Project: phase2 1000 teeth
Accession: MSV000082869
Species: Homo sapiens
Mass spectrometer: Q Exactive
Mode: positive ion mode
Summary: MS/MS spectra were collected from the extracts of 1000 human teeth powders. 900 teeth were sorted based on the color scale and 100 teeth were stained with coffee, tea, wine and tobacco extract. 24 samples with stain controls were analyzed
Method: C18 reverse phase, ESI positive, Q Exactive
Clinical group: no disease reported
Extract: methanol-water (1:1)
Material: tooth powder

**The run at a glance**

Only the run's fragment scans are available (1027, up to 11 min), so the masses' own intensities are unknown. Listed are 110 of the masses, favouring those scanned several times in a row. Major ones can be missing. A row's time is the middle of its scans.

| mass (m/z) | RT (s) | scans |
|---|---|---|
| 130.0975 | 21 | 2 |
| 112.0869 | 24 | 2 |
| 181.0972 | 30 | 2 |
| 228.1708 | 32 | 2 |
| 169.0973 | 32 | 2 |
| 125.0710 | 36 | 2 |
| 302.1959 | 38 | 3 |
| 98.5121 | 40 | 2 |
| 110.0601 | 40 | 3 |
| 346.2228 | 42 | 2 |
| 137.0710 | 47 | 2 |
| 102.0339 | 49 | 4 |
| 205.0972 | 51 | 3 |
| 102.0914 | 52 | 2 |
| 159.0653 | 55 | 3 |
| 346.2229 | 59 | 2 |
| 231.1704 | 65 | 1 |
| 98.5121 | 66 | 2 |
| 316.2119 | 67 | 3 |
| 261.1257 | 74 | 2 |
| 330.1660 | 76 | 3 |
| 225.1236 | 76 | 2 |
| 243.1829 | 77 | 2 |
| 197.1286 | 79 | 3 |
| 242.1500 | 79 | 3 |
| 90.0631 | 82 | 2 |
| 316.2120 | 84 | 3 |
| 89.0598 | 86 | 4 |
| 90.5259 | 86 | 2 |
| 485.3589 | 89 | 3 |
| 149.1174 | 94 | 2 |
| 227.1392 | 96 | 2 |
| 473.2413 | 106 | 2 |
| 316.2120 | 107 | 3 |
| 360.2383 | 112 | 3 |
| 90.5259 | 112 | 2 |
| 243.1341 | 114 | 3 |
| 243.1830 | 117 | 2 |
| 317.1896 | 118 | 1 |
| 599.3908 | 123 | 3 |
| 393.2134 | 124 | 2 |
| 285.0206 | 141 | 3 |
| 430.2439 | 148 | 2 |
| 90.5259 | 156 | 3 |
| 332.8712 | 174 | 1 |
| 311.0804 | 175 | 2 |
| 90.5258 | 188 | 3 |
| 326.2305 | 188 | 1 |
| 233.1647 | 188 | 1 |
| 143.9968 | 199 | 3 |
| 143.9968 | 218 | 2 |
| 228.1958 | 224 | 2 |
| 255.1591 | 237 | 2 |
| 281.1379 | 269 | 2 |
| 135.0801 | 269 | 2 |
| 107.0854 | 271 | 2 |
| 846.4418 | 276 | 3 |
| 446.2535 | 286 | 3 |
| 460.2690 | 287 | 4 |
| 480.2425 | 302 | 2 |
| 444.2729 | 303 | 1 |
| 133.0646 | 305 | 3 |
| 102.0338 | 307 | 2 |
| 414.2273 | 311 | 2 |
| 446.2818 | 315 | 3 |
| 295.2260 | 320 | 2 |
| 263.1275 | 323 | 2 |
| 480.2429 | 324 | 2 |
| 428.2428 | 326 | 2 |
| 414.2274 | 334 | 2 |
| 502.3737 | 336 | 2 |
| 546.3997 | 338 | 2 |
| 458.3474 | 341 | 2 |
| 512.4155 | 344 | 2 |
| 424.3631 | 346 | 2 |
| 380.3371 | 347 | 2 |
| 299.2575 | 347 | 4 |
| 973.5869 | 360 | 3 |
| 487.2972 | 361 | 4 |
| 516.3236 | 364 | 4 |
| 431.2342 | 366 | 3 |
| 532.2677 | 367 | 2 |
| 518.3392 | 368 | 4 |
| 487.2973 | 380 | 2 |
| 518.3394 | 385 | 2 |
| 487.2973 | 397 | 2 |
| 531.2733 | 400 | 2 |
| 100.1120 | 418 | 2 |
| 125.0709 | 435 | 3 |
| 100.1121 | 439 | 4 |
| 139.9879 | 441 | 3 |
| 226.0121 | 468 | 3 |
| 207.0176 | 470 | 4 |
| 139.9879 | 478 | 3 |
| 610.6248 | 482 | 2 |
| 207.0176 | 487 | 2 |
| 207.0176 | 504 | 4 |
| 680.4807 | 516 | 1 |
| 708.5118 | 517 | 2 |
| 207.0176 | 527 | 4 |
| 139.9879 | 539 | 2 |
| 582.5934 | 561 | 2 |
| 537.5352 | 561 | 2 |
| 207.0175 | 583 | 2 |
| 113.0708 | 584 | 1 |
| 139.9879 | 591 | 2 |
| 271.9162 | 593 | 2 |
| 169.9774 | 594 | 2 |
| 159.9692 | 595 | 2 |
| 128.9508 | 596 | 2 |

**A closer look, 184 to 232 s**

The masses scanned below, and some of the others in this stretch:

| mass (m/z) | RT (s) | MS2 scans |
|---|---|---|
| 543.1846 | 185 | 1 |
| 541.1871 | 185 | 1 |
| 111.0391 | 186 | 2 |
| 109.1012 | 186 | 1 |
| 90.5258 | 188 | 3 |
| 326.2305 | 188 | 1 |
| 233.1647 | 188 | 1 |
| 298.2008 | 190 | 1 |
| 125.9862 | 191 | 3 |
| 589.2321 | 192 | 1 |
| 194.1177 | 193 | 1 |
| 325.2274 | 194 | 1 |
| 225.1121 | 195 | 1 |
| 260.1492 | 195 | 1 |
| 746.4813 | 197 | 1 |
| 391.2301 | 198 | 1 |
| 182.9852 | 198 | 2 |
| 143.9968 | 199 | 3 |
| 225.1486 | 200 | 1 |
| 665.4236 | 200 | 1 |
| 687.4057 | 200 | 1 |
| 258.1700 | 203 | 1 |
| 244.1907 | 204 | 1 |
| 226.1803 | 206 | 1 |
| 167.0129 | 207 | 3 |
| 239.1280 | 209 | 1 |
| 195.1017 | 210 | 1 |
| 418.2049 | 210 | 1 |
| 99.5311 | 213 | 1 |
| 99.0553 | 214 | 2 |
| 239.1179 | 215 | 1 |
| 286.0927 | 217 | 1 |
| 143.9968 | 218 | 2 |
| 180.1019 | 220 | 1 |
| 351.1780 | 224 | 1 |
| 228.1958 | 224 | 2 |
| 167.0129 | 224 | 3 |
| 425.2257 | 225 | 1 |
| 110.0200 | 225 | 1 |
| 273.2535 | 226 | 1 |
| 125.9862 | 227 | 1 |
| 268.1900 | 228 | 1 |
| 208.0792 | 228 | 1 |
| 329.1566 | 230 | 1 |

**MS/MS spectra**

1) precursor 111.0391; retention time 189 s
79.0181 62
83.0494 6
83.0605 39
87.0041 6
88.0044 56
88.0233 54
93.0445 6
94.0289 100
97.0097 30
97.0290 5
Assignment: No confident match or formula.

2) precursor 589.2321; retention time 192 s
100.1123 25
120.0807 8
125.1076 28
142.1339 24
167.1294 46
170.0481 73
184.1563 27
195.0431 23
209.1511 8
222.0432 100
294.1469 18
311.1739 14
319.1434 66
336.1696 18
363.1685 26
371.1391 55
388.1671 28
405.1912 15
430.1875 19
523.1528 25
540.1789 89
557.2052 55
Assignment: Neutral losses: CH4O to 557.2052. Small ions: 142.1339 C7H16N3+, 125.1076 C7H13N2+, 120.0807 C8H10N+, 100.1123 C6H14N+.

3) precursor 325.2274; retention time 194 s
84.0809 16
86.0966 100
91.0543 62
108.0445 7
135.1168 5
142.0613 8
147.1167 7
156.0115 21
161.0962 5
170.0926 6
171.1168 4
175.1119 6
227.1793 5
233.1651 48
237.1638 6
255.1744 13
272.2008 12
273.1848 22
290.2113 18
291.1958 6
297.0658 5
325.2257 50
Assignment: Likely Denatonium, CC[N+](CC)(CC(=O)Nc1c(C)cccc1C)Cc1ccccc1 (C21H29N2O, [M]+). Estimated probability 0.82.
Fragment ions:
- m/z 325.2257 C21H29N2O+ precursor
- m/z 272.2008 C18H26NO+ (loss of C3H3N)
- m/z 255.1744 C18H23O+ (loss of C3H6N2)
- m/z 237.1638 C18H21+ (loss of C3H8N2O)
- m/z 233.1651 C14H21N2O+ (loss of C7H8)
- m/z 227.1793 C17H23+ (loss of C4H6N2O)
- m/z 175.1119 C12H15O+ (loss of C9H14N2)
- m/z 171.1168 C13H15+ (loss of C8H14N2O)
- m/z 161.0962 C11H13O+ (loss of C10H16N2)
- m/z 147.1167 C11H15+ (loss of C10H14N2O)
- m/z 135.1168 C10H15+ (loss of C11H14N2O)
- m/z 108.0445 C6H6NO+
- m/z 91.0543 C7H7+ benzyl/tropylium
- m/z 86.0966 C5H12N+
- m/z 84.0809 C5H10N+
Possible structures for C21H29N2O [M]+ (probability):
- Denatonium, CC[N+](CC)(CC(=O)Nc1c(C)cccc1C)Cc1ccccc1, p=0.82
- not listed, p=0.18

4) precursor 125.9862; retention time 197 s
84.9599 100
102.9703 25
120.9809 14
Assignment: Likely calcium adduct ion: CaC3H4NO2+. Estimated probability 0.65.

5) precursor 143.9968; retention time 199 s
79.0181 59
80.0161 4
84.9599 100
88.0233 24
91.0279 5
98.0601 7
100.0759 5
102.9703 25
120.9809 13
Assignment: Likely calcium adduct ion: CaC3H6NO3+. Estimated probability 0.58.

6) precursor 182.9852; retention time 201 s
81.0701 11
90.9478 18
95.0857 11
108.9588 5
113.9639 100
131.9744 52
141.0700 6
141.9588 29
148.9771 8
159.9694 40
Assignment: Reads as inorganic or metal-containing ion. Estimated probability 0.80.

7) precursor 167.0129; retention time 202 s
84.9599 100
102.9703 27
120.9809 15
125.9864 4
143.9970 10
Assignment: Reads as inorganic or metal-containing ion. Estimated probability 0.80.

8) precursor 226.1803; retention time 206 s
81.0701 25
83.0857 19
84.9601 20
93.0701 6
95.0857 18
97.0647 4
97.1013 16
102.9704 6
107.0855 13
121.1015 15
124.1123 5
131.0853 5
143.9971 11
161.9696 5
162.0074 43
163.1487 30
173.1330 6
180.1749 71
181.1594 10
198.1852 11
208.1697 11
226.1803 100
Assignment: Ion formula probably C13H24NO2+. Estimated probability 0.80.
Fragment ions:
- m/z 226.1803 C13H24NO2+ precursor
- m/z 208.1697 C13H22NO+ (loss of H2O)
- m/z 198.1852 C12H24NO+ (loss of CO)
- m/z 181.1594 C12H21O+ (loss of CH3NO)
- m/z 180.1749 C12H22N+ (loss of CH2O2)
- m/z 173.1330 C13H17+ (loss of 2 H2O + NH3)
- m/z 163.1487 C12H19+ (loss of CH5NO2)
- m/z 131.0853 C10H11+
- m/z 124.1123 C8H14N+ (loss of C5H10O2)
- m/z 121.1015 C9H13+ (loss of C4H11NO2)
- m/z 107.0855 C8H11+ (loss of C5H13NO2)
- m/z 97.1013 C7H13+ (loss of C6H11NO2)
- m/z 97.0647 C6H9O+ (loss of C7H15NO)
- m/z 95.0857 C7H11+ (loss of C6H13NO2)
- m/z 93.0701 C7H9+ (loss of C6H15NO2)
- m/z 83.0857 C6H11+ (loss of C7H13NO2)
- m/z 81.0701 C6H9+ (loss of C7H15NO2)

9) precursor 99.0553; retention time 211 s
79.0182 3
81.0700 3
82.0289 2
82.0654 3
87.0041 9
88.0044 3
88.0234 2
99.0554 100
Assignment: C4H7N2O+; most likely C4H6N2O as [M+H]+. No structure assigned.

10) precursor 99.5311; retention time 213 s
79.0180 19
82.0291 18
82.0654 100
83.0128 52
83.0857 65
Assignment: Unassigned.

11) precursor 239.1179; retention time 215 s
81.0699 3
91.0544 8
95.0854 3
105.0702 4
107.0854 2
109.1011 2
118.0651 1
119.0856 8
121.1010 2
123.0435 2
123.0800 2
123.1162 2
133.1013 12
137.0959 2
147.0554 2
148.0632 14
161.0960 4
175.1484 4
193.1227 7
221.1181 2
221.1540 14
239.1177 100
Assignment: C15H15N2O+; most likely C15H14N2O as [M+H]+. No structure assigned. Estimated probability 0.81.
Fragment ions:
- m/z 239.1177 C15H15N2O+ precursor
- m/z 161.0960 C11H13O+ (loss of C4H2N2)
- m/z 148.0632 C8H8N2O+•
- m/z 147.0554 C8H7N2O+ (loss of C7H8)
- m/z 123.0800 C8H11O+ (loss of C7H4N2)
- m/z 119.0856 C9H11+ (loss of C6H4N2O)
- m/z 118.0651 C8H8N+ (loss of C7H7NO)
- m/z 107.0854 C8H11+ (loss of C7H4N2O)
- m/z 105.0702 C8H9+ (loss of C7H6N2O)
- m/z 95.0854 C7H11+ (loss of C8H4N2O)
- m/z 91.0544 C7H7+ (loss of C8H8N2O)
- m/z 81.0699 C6H9+ (loss of C9H6N2O)

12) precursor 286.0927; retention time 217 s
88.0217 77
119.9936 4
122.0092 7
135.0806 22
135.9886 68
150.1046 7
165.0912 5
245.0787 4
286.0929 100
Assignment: Formula candidates: C13H20NO2S2+, score 0.29.

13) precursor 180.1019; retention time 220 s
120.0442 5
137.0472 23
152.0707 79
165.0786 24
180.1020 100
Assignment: [M+H]+ of C10H13NO2; best candidate, uncertain: ethyl 4-(methylamino)benzoate, CCOC(=O)c1ccc(NC)cc1. Estimated probability 0.54. Class: Benzene and substituted derivatives.
Fragment ions:
- m/z 180.1020 C10H14NO2+ precursor
- m/z 165.0786 C9H11NO2+•
- m/z 152.0707 C8H10NO2+ (loss of C2H4)
- m/z 137.0472 C7H7NO2+•
- m/z 120.0442 C7H6NO+ (loss of C3H8O)
Possible structures for C10H13NO2 [M+H]+ (probability):
- ethyl 4-(methylamino)benzoate, CCOC(=O)c1ccc(NC)cc1, p=0.54
- not listed, p=0.46

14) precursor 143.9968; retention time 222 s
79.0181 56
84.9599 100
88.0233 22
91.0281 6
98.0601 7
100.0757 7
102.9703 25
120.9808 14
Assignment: Likely calcium adduct ion: CaC3H6NO3+. Estimated probability 0.58.

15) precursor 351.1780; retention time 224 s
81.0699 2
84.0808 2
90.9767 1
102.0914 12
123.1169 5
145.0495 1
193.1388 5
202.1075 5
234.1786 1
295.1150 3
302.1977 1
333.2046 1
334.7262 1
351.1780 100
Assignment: Neutral losses: C4H8 to 295.1150. Small ions: 123.1169 C9H15+, 102.0914 C5H12NO+, 84.0808 C5H10N+, 81.0699 C6H9+.

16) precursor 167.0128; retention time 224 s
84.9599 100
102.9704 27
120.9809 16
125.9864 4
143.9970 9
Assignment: Reads as inorganic or metal-containing ion. Estimated probability 0.80.

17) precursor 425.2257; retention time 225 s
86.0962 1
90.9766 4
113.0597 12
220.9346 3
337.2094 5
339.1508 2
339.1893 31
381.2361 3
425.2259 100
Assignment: C19H34N2NaO7+; most likely C19H34N2O7 as [M+Na]+. No structure assigned. Estimated probability 0.86. Class: Carboxylic acids and derivatives.
Fragment ions:
- m/z 425.2259 C19H34N2NaO7+ precursor
- m/z 381.2361 C18H34N2NaO5+ (loss of CO2)
- m/z 339.1893 C15H28N2NaO5+ (loss of C4H6O2)
- m/z 337.2094 C16H30N2NaO4+ (loss of C3H4O3)
- m/z 113.0597 C6H9O2+
- m/z 86.0962 C5H12N+
Possible structures for C19H34N2O7 [M+Na]+ (probability):
- C=C(C)C(=O)OCCOC(=O)NCC(C)(C)CC(C)CCNC(=O)OCCO, p=0.11
- C=C(C)C(=O)OCCOC(=O)NCCC(C)CC(C)(C)CNC(=O)OCCO, p=0.09
- C=C(C)C(=O)OCCOC(=O)NCC(C)CC(C)(C)CCNC(=O)OCCO (in silico), p=0.07
- C=C(C)C(=O)OCCOC(=O)NCCC(C)(C)CC(C)CNC(=O)OCCO (in silico), p=0.06
- not listed, p=0.67

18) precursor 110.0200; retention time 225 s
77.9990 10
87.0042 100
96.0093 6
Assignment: Reads as inorganic or metal-containing ion. A better scan would help confirm this. Estimated probability 0.90.

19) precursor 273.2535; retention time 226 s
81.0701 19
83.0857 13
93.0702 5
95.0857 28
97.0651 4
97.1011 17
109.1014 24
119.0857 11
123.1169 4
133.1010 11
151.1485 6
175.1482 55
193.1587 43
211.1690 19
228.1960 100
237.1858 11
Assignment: Neutral losses: C2H7N to 228.1960. Small ions: 109.1014 C8H13+, 97.1011 C7H13+, 95.0857 C7H11+, 83.0857 C6H11+, 81.0701 C6H9+. Formula candidates: C15H33N2O2+, score 0.11.

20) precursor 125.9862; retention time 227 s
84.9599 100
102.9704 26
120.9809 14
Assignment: Likely calcium adduct ion: CaC3H4NO2+. Estimated probability 0.65.

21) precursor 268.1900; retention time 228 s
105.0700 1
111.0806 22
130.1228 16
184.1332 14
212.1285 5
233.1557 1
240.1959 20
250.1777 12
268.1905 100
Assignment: Ion formula probably C15H26NO3+. A better scan would help confirm this. Estimated probability 0.73.
Fragment ions:
- m/z 268.1905 C15H26NO3+ precursor
- m/z 240.1959 C14H26NO2+ (loss of CO)
- m/z 212.1285 C11H18NO3+ (loss of C4H8)
- m/z 184.1332 C10H18NO2+ (loss of C5H8O)
- m/z 130.1228 C7H16NO+ (loss of C8H10O2)
- m/z 111.0806 C7H11O+ (loss of C8H15NO2)
- m/z 105.0700 C8H9+ (loss of C7H17NO3)

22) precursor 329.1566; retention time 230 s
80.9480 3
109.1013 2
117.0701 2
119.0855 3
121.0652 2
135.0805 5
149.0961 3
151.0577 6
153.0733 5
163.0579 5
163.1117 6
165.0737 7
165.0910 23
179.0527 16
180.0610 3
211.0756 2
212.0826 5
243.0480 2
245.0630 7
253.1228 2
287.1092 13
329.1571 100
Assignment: Neutral losses: C3H6 to 287.1092. Formula candidates: C20H25O2S+, score 0.88. If C20H25O2S+: assigned ions: 287.1092 C17H19O2S+, 253.1228 C17H17O2+, 245.0630 C14H13O2S+, 243.0480 C14H11O2S+, 211.0756 C14H11O2+, 179.0527 C10H11OS+, 165.0910 C10H13O2+, 165.0737 C10H13S+, 163.1117 C11H15O+, 163.0579 C10H11S+, 153.0733 C9H13S+, 151.0577 C9H11S+, 149.0961 C10H13O+, 135.0805 C9H11O+, 121.0652 C8H9O+, 119.0855 C9H11+, 117.0701 C9H9+, 109.1013 C8H13+.

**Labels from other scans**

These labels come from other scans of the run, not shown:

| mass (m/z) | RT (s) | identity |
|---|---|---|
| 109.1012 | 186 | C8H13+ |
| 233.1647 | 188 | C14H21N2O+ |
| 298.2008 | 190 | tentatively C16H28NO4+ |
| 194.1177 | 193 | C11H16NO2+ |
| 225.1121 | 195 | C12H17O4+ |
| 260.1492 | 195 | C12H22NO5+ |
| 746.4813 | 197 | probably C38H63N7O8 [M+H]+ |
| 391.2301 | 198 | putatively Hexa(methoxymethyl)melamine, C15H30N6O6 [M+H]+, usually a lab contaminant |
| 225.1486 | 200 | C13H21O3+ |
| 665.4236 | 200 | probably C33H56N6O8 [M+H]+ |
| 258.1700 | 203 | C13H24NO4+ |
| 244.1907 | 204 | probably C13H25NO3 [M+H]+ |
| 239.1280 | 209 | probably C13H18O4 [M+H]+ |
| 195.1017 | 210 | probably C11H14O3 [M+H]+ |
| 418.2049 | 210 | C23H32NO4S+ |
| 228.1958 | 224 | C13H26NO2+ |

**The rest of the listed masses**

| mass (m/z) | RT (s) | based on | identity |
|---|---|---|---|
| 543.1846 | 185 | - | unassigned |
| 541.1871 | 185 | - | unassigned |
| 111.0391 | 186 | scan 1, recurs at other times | unassigned (perhaps background, or a peak's tail) |
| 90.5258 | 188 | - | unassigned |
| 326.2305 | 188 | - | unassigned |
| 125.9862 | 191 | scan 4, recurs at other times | probably a calcium adduct ion (perhaps background, or a peak's tail) |
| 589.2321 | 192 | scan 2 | unassigned |
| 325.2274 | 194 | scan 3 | likely Denatonium, C21H29N2O [M]+, usually a lab contaminant |
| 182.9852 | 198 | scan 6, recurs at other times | probably an inorganic or metal-containing ion (perhaps background, or a peak's tail) |
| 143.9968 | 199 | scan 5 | probably a calcium adduct ion |
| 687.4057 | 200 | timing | probably [M+Na]+ of the molecule that gives 665.4236 (C33H56N6O8) |
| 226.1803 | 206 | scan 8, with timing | probably [M+H-H2O]+ of the molecule that gives 244.1907 (C13H25NO3) |
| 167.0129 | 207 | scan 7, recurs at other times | probably an inorganic or metal-containing ion (perhaps background, or a peak's tail) |
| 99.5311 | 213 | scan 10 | unassigned |
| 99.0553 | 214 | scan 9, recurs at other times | probably C4H6N2O [M+H]+ (perhaps background, or a peak's tail) |
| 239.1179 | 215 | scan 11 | probably C15H14N2O [M+H]+ |
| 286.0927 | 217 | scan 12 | unassigned |
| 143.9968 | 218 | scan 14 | probably a calcium adduct ion |
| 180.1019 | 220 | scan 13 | tentatively ethyl 4-(methylamino)benzoate, C10H13NO2 [M+H]+ |
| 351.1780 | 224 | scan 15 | unassigned |
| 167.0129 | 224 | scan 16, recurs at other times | probably an inorganic or metal-containing ion (perhaps background, or a peak's tail) |
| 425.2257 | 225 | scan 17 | probably C19H34N2O7 [M+Na]+ |
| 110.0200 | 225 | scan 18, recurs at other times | probably an inorganic or metal-containing ion (perhaps background, or a peak's tail) |
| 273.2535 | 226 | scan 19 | unassigned |
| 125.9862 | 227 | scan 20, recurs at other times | probably a calcium adduct ion (perhaps background, or a peak's tail) |
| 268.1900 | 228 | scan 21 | tentatively C15H26NO3+ |
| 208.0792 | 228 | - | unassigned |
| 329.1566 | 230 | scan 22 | unassigned |

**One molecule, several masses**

- At 200 s, 2 masses probably come from one molecule, C33H56N6O8: 665.4236 [M+H]+ and 687.4057 [M+Na]+.
- At 204 s, 2 masses probably come from one molecule, C13H25NO3: 244.1907 [M+H]+ and 226.1803 [M+H-H2O]+.